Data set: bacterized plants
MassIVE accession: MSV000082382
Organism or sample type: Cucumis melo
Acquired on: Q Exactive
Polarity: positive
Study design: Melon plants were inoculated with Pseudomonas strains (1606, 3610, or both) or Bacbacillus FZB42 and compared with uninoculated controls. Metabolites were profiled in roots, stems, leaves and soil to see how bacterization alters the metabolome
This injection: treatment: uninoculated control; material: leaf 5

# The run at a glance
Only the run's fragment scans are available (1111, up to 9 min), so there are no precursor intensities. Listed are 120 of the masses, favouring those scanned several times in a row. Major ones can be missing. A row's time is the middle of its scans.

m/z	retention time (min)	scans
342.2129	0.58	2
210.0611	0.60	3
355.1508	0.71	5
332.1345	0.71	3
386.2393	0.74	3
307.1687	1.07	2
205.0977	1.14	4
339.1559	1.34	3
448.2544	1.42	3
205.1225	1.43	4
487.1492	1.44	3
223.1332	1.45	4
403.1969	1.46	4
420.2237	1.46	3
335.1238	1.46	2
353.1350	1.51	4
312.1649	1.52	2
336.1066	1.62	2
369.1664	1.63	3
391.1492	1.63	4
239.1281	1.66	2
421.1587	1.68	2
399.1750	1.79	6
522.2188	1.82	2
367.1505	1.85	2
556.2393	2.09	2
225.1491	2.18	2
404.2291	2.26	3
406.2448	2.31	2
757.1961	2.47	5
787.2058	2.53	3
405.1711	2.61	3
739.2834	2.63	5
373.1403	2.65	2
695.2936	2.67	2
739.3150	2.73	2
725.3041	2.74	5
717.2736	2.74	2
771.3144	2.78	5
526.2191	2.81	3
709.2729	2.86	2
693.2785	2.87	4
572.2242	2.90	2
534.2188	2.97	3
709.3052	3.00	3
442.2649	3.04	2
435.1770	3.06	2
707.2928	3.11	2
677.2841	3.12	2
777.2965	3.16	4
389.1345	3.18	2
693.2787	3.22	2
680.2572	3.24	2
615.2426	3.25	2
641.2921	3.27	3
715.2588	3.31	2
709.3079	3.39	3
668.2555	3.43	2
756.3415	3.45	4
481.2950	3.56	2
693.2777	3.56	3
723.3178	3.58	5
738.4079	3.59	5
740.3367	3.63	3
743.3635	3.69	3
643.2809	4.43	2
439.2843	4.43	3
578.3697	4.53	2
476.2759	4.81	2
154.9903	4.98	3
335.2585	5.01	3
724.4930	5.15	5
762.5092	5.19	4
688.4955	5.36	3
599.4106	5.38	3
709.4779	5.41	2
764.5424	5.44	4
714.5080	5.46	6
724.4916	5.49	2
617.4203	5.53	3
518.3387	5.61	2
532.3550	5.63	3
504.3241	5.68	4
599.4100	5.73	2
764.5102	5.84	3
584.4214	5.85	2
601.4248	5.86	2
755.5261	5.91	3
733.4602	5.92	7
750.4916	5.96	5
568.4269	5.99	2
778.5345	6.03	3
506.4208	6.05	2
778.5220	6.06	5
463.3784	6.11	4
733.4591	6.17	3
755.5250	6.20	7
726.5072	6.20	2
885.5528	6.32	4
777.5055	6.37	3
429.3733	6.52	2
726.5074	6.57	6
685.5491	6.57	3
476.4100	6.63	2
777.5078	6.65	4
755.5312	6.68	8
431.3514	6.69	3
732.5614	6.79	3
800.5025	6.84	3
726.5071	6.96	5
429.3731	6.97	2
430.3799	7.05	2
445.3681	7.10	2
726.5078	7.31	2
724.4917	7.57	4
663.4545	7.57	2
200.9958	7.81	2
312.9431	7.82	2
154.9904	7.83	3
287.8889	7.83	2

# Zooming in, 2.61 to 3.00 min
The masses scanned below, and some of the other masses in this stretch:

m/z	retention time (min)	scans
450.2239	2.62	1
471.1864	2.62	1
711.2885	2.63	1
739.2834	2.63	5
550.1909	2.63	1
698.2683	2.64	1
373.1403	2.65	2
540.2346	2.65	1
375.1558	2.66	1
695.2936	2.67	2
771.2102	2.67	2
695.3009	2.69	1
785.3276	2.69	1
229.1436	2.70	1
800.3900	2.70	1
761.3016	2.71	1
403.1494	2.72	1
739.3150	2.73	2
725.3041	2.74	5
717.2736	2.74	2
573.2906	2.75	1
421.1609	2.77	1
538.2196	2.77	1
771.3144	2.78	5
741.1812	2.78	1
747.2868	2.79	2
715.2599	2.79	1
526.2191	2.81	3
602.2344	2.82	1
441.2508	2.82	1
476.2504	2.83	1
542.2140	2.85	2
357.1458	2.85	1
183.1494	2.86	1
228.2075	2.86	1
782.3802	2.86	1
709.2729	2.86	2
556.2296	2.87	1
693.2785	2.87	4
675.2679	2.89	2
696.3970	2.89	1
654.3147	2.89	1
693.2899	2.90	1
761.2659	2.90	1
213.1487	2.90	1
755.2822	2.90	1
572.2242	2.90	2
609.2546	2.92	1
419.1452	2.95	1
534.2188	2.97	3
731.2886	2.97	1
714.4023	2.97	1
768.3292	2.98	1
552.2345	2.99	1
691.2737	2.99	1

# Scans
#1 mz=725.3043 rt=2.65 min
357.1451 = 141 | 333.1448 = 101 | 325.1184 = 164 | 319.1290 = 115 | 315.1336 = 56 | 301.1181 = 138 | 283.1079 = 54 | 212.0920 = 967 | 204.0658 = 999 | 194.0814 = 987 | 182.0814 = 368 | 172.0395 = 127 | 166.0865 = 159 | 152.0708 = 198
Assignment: Low-mass fragments fit 152.0708 C8H10NO2+. Candidate ion formulas, none certain: C36H45N4O12+, score 0.10. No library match.

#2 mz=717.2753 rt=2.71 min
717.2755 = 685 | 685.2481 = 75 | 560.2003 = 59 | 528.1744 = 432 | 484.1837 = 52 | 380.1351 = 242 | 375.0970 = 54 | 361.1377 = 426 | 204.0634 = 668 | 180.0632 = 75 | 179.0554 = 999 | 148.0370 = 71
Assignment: Ion C35H42N4NaO11+, likely [M+Na]+ of C35H42N4O11; structure open. (p = 0.80).
Possible structures for C35H42N4O11 [M+Na]+ (probability): COC(=O)C1C(=O)c2c([nH]c(Cc3[nH]c(C=O)c(C)c3CCO)c2C)C1c1[nH]c(CC2NC(=O)C(C(O)CO)=C2C)c(C)c1CC(O)C(=O)O (in silico): 0.06; COC(=O)C1C(=O)c2c([nH]c(Cc3[nH]c(C=O)c(C)c3CCO)c2C)C1c1[nH]c(C(O)C2NC(=O)C(C(O)CO)=C2C)c(C)c1CCC(=O)O (in silico): 0.04; other: 0.90
Peak assignments: 148.0370 C6H7NNaO2+; 179.0554 C6H11O6+; 180.0632 C7H11NNaO3+; 204.0634 C9H11NNaO3+; 361.1377 C16H22N2NaO6+; 375.0970 C21H15N2O5+; 380.1351 C18H22NO8+; 484.1837 C26H27N3NaO5+; 528.1744 C27H27N3NaO7+; 560.2003 C28H31N3NaO8+; 685.2481 C34H38N4NaO10+ (CH4O lost); 717.2755 C35H42N4NaO11+ (precursor)

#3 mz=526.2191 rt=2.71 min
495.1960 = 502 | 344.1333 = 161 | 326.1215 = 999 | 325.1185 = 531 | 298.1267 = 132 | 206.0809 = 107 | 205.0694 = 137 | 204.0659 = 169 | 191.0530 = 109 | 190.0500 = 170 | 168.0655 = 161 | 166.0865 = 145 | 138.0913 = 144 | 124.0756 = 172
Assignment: Ion C27H32N3O8+, likely [M+H]+ of C27H31N3O8; structure open. This scan alone may not settle the call. (p = 0.74).
Peak assignments: 124.0756 C7H10NO+; 138.0913 C8H12NO+; 166.0865 C9H12NO2+; 168.0655 C8H10NO3+; 190.0500 C10H8NO3+; 204.0659 C11H10NO3+; 206.0809 C11H12NO3+; 325.1185 C18H17N2O4+; 344.1333 C15H22NO8+

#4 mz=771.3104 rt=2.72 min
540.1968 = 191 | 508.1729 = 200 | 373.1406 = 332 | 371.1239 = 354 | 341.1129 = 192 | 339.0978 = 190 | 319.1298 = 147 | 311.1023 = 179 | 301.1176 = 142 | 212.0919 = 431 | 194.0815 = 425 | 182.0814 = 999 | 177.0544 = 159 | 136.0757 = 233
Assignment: Low-mass fragments fit 136.0757 C8H10NO+. Possible markers: 136.0757 (tyrosine immonium). No formula scored well. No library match.

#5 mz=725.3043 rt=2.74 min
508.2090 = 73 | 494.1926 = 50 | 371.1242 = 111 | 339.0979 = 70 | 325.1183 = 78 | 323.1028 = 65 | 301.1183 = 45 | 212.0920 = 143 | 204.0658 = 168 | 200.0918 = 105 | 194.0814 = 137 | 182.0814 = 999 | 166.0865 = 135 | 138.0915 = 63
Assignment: Tentative composition C36H45N4O12+. This ion alone may not settle the call. (p = 0.56).
Peak assignments: 138.0915 C8H12NO+; 166.0865 C9H12NO2+; 182.0814 C9H12NO3+; 194.0814 C10H12NO3+; 200.0918 C9H14NO4+; 204.0658 C11H10NO3+; 212.0920 C10H14NO4+; 301.1183 C16H17N2O4+; 323.1028 C18H15N2O4+; 325.1183 C18H17N2O4+; 339.0979 C18H15N2O5+; 371.1242 C19H19N2O6+; 494.1926 C26H28N3O7+; 508.2090 C27H30N3O7+

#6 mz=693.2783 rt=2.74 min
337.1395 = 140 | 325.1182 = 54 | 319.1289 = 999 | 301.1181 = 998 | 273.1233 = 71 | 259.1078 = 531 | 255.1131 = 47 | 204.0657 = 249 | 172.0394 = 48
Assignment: Ion C35H41N4O11+, likely [M+H]+ of C35H40N4O11; structure open. (p = 0.71).
Peak assignments: 172.0394 C10H6NO2+; 204.0657 C11H10NO3+; 255.1131 C15H15N2O2+; 259.1078 C14H15N2O3+; 273.1233 C15H17N2O3+; 301.1181 C16H17N2O4+; 319.1289 C16H19N2O5+; 325.1182 C18H17N2O4+; 337.1395 C16H21N2O6+

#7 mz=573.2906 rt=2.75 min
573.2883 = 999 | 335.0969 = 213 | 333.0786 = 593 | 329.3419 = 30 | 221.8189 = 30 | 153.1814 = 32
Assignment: Ion C26H46NaO12+, likely [M+Na]+ of C26H46O12; structure open. This scan alone may not settle the call. (p = 0.78).
Peak assignments: 333.0786 C11H18NaO10+; 335.0969 C13H19O10+; 573.2883 C26H46NaO12+ (precursor)

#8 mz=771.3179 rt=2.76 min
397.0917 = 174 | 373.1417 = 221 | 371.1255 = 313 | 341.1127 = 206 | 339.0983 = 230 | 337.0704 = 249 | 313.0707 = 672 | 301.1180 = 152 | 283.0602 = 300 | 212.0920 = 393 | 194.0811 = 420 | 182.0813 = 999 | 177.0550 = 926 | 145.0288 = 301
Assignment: No formula scored well. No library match.

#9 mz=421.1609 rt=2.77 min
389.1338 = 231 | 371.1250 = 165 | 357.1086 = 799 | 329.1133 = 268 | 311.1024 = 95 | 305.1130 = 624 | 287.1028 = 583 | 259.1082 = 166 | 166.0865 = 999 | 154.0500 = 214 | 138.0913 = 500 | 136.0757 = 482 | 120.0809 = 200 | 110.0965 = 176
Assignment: Ion C20H25N2O8+, likely [M+H]+ of C20H24N2O8; structure open. (p = 0.77).
Peak assignments: 110.0965 C7H12N+; 120.0809 C8H10N+; 136.0757 C8H10NO+; 138.0913 C8H12NO+; 154.0500 C7H8NO3+; 166.0865 C9H12NO2+; 259.1082 C14H15N2O3+; 287.1028 C15H15N2O4+; 305.1130 C15H17N2O5+; 311.1024 C17H15N2O4+; 329.1133 C17H17N2O5+ (C3H8O3 lost); 357.1086 C18H17N2O6+; 371.1250 C19H19N2O6+; 389.1338 C19H21N2O7+ (CH4O lost)

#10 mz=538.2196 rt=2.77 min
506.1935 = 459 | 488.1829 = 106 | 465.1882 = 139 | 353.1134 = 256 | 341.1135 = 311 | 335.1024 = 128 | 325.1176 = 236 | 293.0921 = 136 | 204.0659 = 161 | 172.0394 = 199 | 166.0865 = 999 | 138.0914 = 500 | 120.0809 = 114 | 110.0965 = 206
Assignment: Ion C28H32N3O8+, likely [M+H]+ of C28H31N3O8; structure open. (p = 0.82).
Peak assignments: 110.0965 C7H12N+; 120.0809 C8H10N+; 138.0914 C8H12NO+; 166.0865 C9H12NO2+; 172.0394 C10H6NO2+; 204.0659 C11H10NO3+; 293.0921 C17H13N2O3+; 325.1176 C18H17N2O4+; 335.1024 C19H15N2O4+; 341.1135 C18H17N2O5+; 353.1134 C19H17N2O5+; 465.1882 C25H27N3O6+•; 488.1829 C27H26N3O6+; 506.1935 C27H28N3O7+ (CH4O lost)

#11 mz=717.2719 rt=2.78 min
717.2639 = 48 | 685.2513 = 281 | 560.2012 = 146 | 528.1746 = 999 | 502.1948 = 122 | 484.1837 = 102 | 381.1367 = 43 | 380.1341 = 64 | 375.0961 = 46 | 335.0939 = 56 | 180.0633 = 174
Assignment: Tentative composition C35H42N4NaO11+. This scan alone may not settle the call. (p = 0.70).
Peak assignments: 180.0633 C7H11NNaO3+; 375.0961 C19H16N2NaO5+; 380.1341 C18H22NO8+; 484.1837 C26H27N3NaO5+; 502.1948 C26H29N3NaO6+; 528.1746 C27H27N3NaO7+

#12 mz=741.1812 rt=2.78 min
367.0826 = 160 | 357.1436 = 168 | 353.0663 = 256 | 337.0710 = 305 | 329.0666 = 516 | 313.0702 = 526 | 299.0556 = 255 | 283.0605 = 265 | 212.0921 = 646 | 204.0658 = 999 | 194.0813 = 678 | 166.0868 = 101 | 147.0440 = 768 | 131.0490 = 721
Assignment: Ion C39H33O15+, likely [M+H]+ of C39H32O15; structure open. (p = 0.85). Likely class: Flavonoids.
Peak assignments: 131.0490 C9H7O+; 147.0440 C9H7O2+; 283.0605 C16H11O5+; 299.0556 C16H11O6+; 313.0702 C17H13O6+; 329.0666 C17H13O7+; 337.0710 C19H13O6+; 353.0663 C19H13O7+; 367.0826 C20H15O7+

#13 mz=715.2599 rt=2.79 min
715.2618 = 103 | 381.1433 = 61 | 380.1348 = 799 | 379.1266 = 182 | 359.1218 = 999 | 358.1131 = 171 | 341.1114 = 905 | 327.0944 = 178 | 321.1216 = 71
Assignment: Elutes with scan 6, and the two masses fit one molecule, C35H40N4O11, as [M+H]+ there and [M+Na]+ here. So this ion is probably C35H40N4NaO11+.
Peak assignments: 321.1216 C17H18N2NaO3+; 341.1114 C16H18N2NaO5+; 358.1131 C15H20NO9+; 359.1218 C16H20N2NaO6+; 380.1348 C18H22NO8+; 715.2618 C35H40N4NaO11+ (precursor)

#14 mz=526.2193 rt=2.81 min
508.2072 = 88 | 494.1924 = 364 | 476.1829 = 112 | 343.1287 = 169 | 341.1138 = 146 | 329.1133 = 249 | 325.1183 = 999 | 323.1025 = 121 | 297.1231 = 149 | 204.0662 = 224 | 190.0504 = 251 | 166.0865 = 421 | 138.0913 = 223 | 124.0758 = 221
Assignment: Ion C27H32N3O8+, likely [M+H]+ of C27H31N3O8; structure open. (p = 0.79).
Peak assignments: 124.0758 C7H10NO+; 138.0913 C8H12NO+; 166.0865 C9H12NO2+; 190.0504 C10H8NO3+; 204.0662 C11H10NO3+; 297.1231 C17H17N2O3+; 323.1025 C18H15N2O4+; 325.1183 C18H17N2O4+; 329.1133 C17H17N2O5+; 341.1138 C18H17N2O5+; 343.1287 C18H19N2O5+; 476.1829 C26H26N3O6+; 494.1924 C26H28N3O7+ (CH4O lost); 508.2072 C27H30N3O7+ (H2O lost)

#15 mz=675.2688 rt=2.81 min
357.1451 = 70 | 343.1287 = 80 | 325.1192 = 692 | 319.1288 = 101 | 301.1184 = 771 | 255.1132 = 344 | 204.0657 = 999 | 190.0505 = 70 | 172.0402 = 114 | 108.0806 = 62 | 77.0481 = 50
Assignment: Comes out with scan 6, and the two masses fit one molecule, C35H40N4O11, as [M+H]+ there and [M+H-H2O]+ here. The ion is then C35H39N4O10+.
Peak assignments: 108.0806 C7H10N+; 172.0402 C10H6NO2+; 190.0505 C10H8NO3+; 204.0657 C11H10NO3+; 255.1132 C15H15N2O2+; 301.1184 C16H17N2O4+; 319.1288 C16H19N2O5+; 325.1192 C18H17N2O4+; 343.1287 C18H19N2O5+; 357.1451 C19H21N2O5+

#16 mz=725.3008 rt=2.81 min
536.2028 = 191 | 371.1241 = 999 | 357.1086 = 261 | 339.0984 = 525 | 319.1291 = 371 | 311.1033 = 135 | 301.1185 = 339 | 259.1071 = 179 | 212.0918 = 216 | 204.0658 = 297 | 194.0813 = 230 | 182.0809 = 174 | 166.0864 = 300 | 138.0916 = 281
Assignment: Low-mass fragments fit 138.0916 C8H12NO+. No formula scored well. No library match.

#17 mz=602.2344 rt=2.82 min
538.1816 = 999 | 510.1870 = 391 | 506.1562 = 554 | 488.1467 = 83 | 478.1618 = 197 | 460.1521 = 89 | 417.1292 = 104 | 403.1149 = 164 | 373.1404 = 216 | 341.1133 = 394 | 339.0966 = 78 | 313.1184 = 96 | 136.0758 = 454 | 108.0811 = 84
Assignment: Low-mass fragments fit 136.0758 C8H10NO+, 108.0811 C7H10N+. Possible markers: 136.0758 (tyrosine immonium). Candidate ion formulas, none certain: C29H36N3O11+, score 0.08. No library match.

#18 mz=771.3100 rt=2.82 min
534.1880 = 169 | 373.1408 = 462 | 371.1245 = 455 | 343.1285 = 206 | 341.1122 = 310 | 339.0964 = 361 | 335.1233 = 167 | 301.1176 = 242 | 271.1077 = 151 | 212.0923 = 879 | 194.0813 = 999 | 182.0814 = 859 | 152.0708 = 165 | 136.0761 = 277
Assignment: Low-mass fragments fit 152.0708 C8H10NO2+, 136.0761 C8H10NO+. Possible markers: 136.0761 (tyrosine immonium). No formula scored well. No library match.

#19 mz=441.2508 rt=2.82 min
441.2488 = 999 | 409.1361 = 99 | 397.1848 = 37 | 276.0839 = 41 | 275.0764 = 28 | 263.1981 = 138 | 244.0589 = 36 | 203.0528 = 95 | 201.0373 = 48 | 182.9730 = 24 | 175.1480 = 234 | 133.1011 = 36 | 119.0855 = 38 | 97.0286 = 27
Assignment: Low-mass fragments fit 133.1011 C10H13+, 119.0855 C9H11+, 97.0286 C5H5O2+. No formula scored well. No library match.

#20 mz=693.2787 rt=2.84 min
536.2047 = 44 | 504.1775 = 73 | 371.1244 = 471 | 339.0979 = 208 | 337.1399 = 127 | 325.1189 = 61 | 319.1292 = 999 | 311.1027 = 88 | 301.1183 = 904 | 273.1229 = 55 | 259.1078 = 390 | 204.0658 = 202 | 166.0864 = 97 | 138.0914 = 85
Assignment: Ion C35H41N4O11+, likely [M+H]+ of C35H40N4O11; structure open. (p = 0.78).
Peak assignments: 138.0914 C8H12NO+; 166.0864 C9H12NO2+; 204.0658 C11H10NO3+; 259.1078 C14H15N2O3+; 273.1229 C15H17N2O3+; 301.1183 C16H17N2O4+; 311.1027 C17H15N2O4+; 319.1292 C16H19N2O5+; 325.1189 C18H17N2O4+; 337.1399 C16H21N2O6+; 339.0979 C18H15N2O5+; 371.1244 C19H19N2O6+; 504.1775 C27H26N3O7+

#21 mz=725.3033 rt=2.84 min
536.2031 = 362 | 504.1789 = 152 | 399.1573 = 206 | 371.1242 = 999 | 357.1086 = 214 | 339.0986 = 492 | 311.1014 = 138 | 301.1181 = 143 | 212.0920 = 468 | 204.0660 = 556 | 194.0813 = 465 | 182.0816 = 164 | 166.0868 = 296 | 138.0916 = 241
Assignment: Tentative composition C36H45N4O12+. This ion alone may not settle the call. (p = 0.62).
Peak assignments: 138.0916 C8H12NO+; 166.0868 C9H12NO2+; 182.0816 C9H12NO3+; 194.0813 C10H12NO3+; 204.0660 C11H10NO3+; 212.0920 C10H14NO4+; 301.1181 C16H17N2O4+; 357.1086 C18H17N2O6+; 371.1242 C19H19N2O6+; 399.1573 C24H21N3O3+•; 504.1789 C29H28O8+•; 536.2031 C28H30N3O8+

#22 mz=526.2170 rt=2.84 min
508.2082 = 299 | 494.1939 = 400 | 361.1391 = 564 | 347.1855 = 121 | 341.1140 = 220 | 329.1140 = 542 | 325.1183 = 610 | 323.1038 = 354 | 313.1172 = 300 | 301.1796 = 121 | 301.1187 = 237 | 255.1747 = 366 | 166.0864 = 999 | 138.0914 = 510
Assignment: Ion C27H32N3O8+, likely [M+H]+ of C27H31N3O8; structure open. (p = 0.84). Likely class: Tetrapyrroles and derivatives.
Peak assignments: 138.0914 C8H12NO+; 166.0864 C9H12NO2+; 255.1747 C18H23O+; 301.1187 C16H17N2O4+; 301.1796 C19H25O3+; 323.1038 C18H15N2O4+; 325.1183 C18H17N2O4+; 329.1140 C17H17N2O5+; 341.1140 C18H17N2O5+; 347.1855 C20H27O5+; 361.1391 C18H21N2O6+; 494.1939 C26H28N3O7+ (CH4O lost); 508.2082 C27H30N3O7+ (H2O lost)

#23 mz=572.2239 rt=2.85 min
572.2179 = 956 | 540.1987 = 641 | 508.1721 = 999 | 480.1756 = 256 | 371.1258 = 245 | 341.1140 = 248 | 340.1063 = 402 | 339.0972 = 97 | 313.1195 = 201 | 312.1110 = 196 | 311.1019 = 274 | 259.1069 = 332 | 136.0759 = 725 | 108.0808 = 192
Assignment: Mass differences fit CH4O to 540.1987. Low-mass fragments fit 136.0759 C8H10NO+, 108.0808 C7H10N+. Possible markers: 136.0759 (tyrosine immonium). No formula scored well. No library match.

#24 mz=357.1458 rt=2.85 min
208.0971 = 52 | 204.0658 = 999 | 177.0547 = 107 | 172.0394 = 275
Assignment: Ion C19H21N2O5+, likely [M+H]+ of C19H20N2O5; structure open. (p = 0.74).
Peak assignments: 172.0394 C10H6NO2+; 177.0547 C10H9O3+; 204.0658 C11H10NO3+; 208.0971 C11H14NO3+

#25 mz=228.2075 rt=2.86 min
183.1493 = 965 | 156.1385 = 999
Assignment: Tentative composition C12H26N3O+. This scan alone may not settle the call. (p = 0.84).
Peak assignments: 156.1385 C9H18NO+ (C3H8N2 lost); 183.1493 C10H19N2O+ (C2H7N lost)

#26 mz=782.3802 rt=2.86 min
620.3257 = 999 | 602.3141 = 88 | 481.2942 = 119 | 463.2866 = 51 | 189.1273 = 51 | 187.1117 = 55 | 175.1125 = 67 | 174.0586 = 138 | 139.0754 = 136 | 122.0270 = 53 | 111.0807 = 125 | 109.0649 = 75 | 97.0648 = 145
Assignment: Ion C39H60NO13S+, likely [M+H]+ of C39H59NO13S; structure open. (p = 0.81). Likely class: Steroids and steroid derivatives.
Peak assignments: 97.0648 C6H9O+; 109.0649 C7H9O+; 111.0807 C7H11O+; 122.0270 C3H8NO2S+; 139.0754 C8H11O2+; 174.0586 C7H12NO2S+; 175.1125 C12H15O+; 187.1117 C13H15O+; 189.1273 C13H17O+; 463.2866 C27H43O4S+; 481.2942 C30H41O5+; 602.3141 C33H48NO7S+; 620.3257 C33H50NO8S+

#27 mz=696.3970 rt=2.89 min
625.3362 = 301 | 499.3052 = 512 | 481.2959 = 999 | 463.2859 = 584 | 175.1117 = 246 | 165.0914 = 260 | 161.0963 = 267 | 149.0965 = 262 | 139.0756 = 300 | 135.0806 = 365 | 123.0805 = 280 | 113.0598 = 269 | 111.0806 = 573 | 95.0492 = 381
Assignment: Ion C36H58NO12+, likely [M+NH4]+ of C36H54O12; structure open. (p = 0.98). Likely class: Steroids and steroid derivatives.
Possible structures for C36H54O12 [M+NH4]+ (probability): arvenin III, CC(C)(O)C=CC(=O)C(C)(O)C1C(O)CC2(C)C3CC=C4C(CC(OC5OC(CO)C(O)C(O)C5O)C(=O)C4(C)C)C3(C)C(=O)CC12C: 0.12; other: 0.88
Peak assignments: 95.0492 C6H7O+; 111.0806 C7H11O+; 113.0598 C6H9O2+; 123.0805 C8H11O+; 135.0806 C9H11O+; 139.0756 C8H11O2+; 149.0965 C10H13O+; 161.0963 C11H13O+; 165.0914 C10H13O2+; 175.1117 C12H15O+; 499.3052 C30H43O6+; 625.3362 C36H49O9+

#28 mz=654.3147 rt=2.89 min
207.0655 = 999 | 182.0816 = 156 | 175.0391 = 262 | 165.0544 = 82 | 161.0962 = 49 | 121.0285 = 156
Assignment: Candidate ion formulas, none certain: C32H48NO13+, score 0.15. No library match.

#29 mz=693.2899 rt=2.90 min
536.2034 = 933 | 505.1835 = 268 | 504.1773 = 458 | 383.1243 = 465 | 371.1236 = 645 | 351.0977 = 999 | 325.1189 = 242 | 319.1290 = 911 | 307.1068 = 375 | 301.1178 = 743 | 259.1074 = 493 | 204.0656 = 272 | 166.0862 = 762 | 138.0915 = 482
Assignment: Low-mass fragments fit 138.0915 C8H12NO+. No formula scored well. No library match.

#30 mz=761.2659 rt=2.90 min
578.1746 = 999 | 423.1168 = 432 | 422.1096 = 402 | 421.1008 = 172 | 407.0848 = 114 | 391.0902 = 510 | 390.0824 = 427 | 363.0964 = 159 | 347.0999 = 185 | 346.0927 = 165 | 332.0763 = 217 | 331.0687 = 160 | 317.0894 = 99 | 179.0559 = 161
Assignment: Composition C37H45O17+; not identified further. This scan alone may not settle the call.

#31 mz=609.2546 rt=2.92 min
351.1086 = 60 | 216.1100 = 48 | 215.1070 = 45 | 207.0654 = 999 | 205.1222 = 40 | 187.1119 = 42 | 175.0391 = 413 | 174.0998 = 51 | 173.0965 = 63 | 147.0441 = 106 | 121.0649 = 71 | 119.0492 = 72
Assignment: Ion C30H41O13+, likely [M+H]+ of C30H40O13; structure open. (p = 0.76).
Peak assignments: 119.0492 C8H7O+; 121.0649 C8H9O+; 147.0441 C9H7O2+; 173.0965 C12H13O+; 175.0391 C10H7O3+; 187.1119 C13H15O+; 205.1222 C13H17O2+; 207.0654 C11H11O4+; 215.1070 C14H15O2+; 351.1086 C17H19O8+

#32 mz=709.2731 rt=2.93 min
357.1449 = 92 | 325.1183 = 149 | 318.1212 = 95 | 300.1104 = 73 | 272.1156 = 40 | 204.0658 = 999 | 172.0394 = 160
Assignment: Tentative composition C35H41N4O12+. (p = 0.58).
Possible structures for C35H40N4O12 [M+H]+ (probability): COC(=O)C1C(=O)c2c([nH]c(Cc3[nH]c(C=O)c(C)c3CCO)c2C)C1c1[nH]c(CC2NC(=O)C(C(O)CO)=C2C(=O)O)c(C)c1CCC(=O)O (in silico): 0.12; other: 0.88
Peak assignments: 172.0394 C10H6NO2+; 204.0658 C11H10NO3+; 325.1183 C18H17N2O4+; 357.1449 C19H21N2O5+

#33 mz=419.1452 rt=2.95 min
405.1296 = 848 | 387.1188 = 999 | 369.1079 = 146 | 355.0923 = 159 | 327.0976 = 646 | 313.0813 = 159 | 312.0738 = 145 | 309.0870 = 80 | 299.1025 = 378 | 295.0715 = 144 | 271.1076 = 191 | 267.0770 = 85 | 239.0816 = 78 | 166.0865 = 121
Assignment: Tentative composition C20H23N2O8+. (p = 0.63).
Peak assignments: 166.0865 C9H12NO2+; 239.0816 C14H11N2O2+; 267.0770 C15H11N2O3+; 271.1076 C15H15N2O3+; 299.1025 C16H15N2O4+; 309.0870 C17H13N2O4+; 312.0738 C16H12N2O5+•; 313.0813 C16H13N2O5+; 327.0976 C17H15N2O5+ (C3H8O3 lost); 355.0923 C18H15N2O6+; 369.1079 C19H17N2O6+; 387.1188 C19H19N2O7+ (CH4O lost); 405.1296 C19H21N2O8+ (CH2 lost)

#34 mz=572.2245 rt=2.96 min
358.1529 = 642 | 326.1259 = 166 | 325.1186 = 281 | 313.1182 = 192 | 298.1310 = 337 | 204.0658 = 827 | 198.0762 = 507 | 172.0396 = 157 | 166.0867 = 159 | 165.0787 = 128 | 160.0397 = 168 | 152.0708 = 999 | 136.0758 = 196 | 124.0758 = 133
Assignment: Low-mass fragments fit 166.0867 C9H12NO2+, 152.0708 C8H10NO2+, 136.0758 C8H10NO+, 124.0758 C7H10NO+. Possible markers: 136.0758 (tyrosine immonium). Candidate ion formulas, none certain: C28H34N3O10+, score 0.18. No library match.

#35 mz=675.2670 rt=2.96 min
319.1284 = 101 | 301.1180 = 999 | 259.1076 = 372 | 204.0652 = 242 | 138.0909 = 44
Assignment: This mass peaks at the same time as that of scan 6, and together they fit one molecule, C35H40N4O11, as [M+H]+ there and [M+H-H2O]+ here. So this ion is probably C35H39N4O10+.
Peak assignments: 138.0909 C8H12NO+; 204.0652 C11H10NO3+; 259.1076 C14H15N2O3+; 301.1180 C16H17N2O4+; 319.1284 C16H19N2O5+

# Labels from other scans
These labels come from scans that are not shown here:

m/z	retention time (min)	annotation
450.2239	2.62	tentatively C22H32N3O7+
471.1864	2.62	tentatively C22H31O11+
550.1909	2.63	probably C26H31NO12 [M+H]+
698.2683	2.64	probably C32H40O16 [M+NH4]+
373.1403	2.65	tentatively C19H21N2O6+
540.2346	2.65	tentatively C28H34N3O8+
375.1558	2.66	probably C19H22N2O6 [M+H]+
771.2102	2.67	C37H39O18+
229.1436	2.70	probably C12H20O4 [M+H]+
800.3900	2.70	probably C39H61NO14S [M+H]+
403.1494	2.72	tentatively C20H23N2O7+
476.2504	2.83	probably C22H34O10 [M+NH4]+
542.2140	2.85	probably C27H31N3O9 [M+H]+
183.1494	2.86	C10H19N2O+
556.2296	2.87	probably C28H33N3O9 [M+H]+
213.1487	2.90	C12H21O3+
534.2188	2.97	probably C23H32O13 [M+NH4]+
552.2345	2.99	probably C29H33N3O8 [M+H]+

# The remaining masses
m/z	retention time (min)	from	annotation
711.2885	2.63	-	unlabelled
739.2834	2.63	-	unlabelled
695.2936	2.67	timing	probably [M+H]+ of the molecule that gives 717.2736 (C35H42N4O11)
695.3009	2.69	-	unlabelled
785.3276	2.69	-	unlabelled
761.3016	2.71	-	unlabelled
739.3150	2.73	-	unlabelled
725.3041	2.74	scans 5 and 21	tentatively C36H45N4O12+
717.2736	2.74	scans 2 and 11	probably C35H42N4O11 [M+Na]+
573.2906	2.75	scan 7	probably C26H46O12 [M+Na]+
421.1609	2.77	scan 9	probably C20H24N2O8 [M+H]+
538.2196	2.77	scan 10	probably C28H31N3O8 [M+H]+
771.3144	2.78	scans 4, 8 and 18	unlabelled
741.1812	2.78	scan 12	probably C39H32O15 [M+H]+
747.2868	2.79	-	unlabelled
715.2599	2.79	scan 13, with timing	probably [M+Na]+ of the molecule that gives 693.2785 (C35H40N4O11)
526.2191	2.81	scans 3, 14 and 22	probably C27H31N3O8 [M+H]+
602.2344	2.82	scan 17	unlabelled
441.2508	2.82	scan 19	unlabelled
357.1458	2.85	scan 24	probably C19H20N2O5 [M+H]+
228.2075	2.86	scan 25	tentatively C12H26N3O+
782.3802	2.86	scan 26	probably C39H59NO13S [M+H]+
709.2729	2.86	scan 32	tentatively C35H41N4O12+
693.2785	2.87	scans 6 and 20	probably C35H40N4O11 [M+H]+
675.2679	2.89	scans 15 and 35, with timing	probably [M+H-H2O]+ of the molecule that gives 693.2785 (C35H40N4O11)
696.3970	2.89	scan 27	probably C36H54O12 [M+NH4]+
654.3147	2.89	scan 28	unlabelled
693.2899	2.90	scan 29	unlabelled
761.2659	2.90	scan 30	probably C37H45O17+
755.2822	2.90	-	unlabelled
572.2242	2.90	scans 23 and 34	unlabelled
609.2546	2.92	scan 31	probably C30H40O13 [M+H]+
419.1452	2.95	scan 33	tentatively C20H23N2O8+
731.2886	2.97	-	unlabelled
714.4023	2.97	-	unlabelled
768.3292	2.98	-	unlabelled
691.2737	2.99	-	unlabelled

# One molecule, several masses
- At 2.74 min, 2 masses probably come from one molecule, C35H42N4O11: 717.2736 [M+Na]+ and 695.2936 [M+H]+.
- At 2.87 min, 3 masses probably come from one molecule, C35H40N4O11: 693.2785 [M+H]+, 715.2599 [M+Na]+ and 675.2679 [M+H-H2O]+.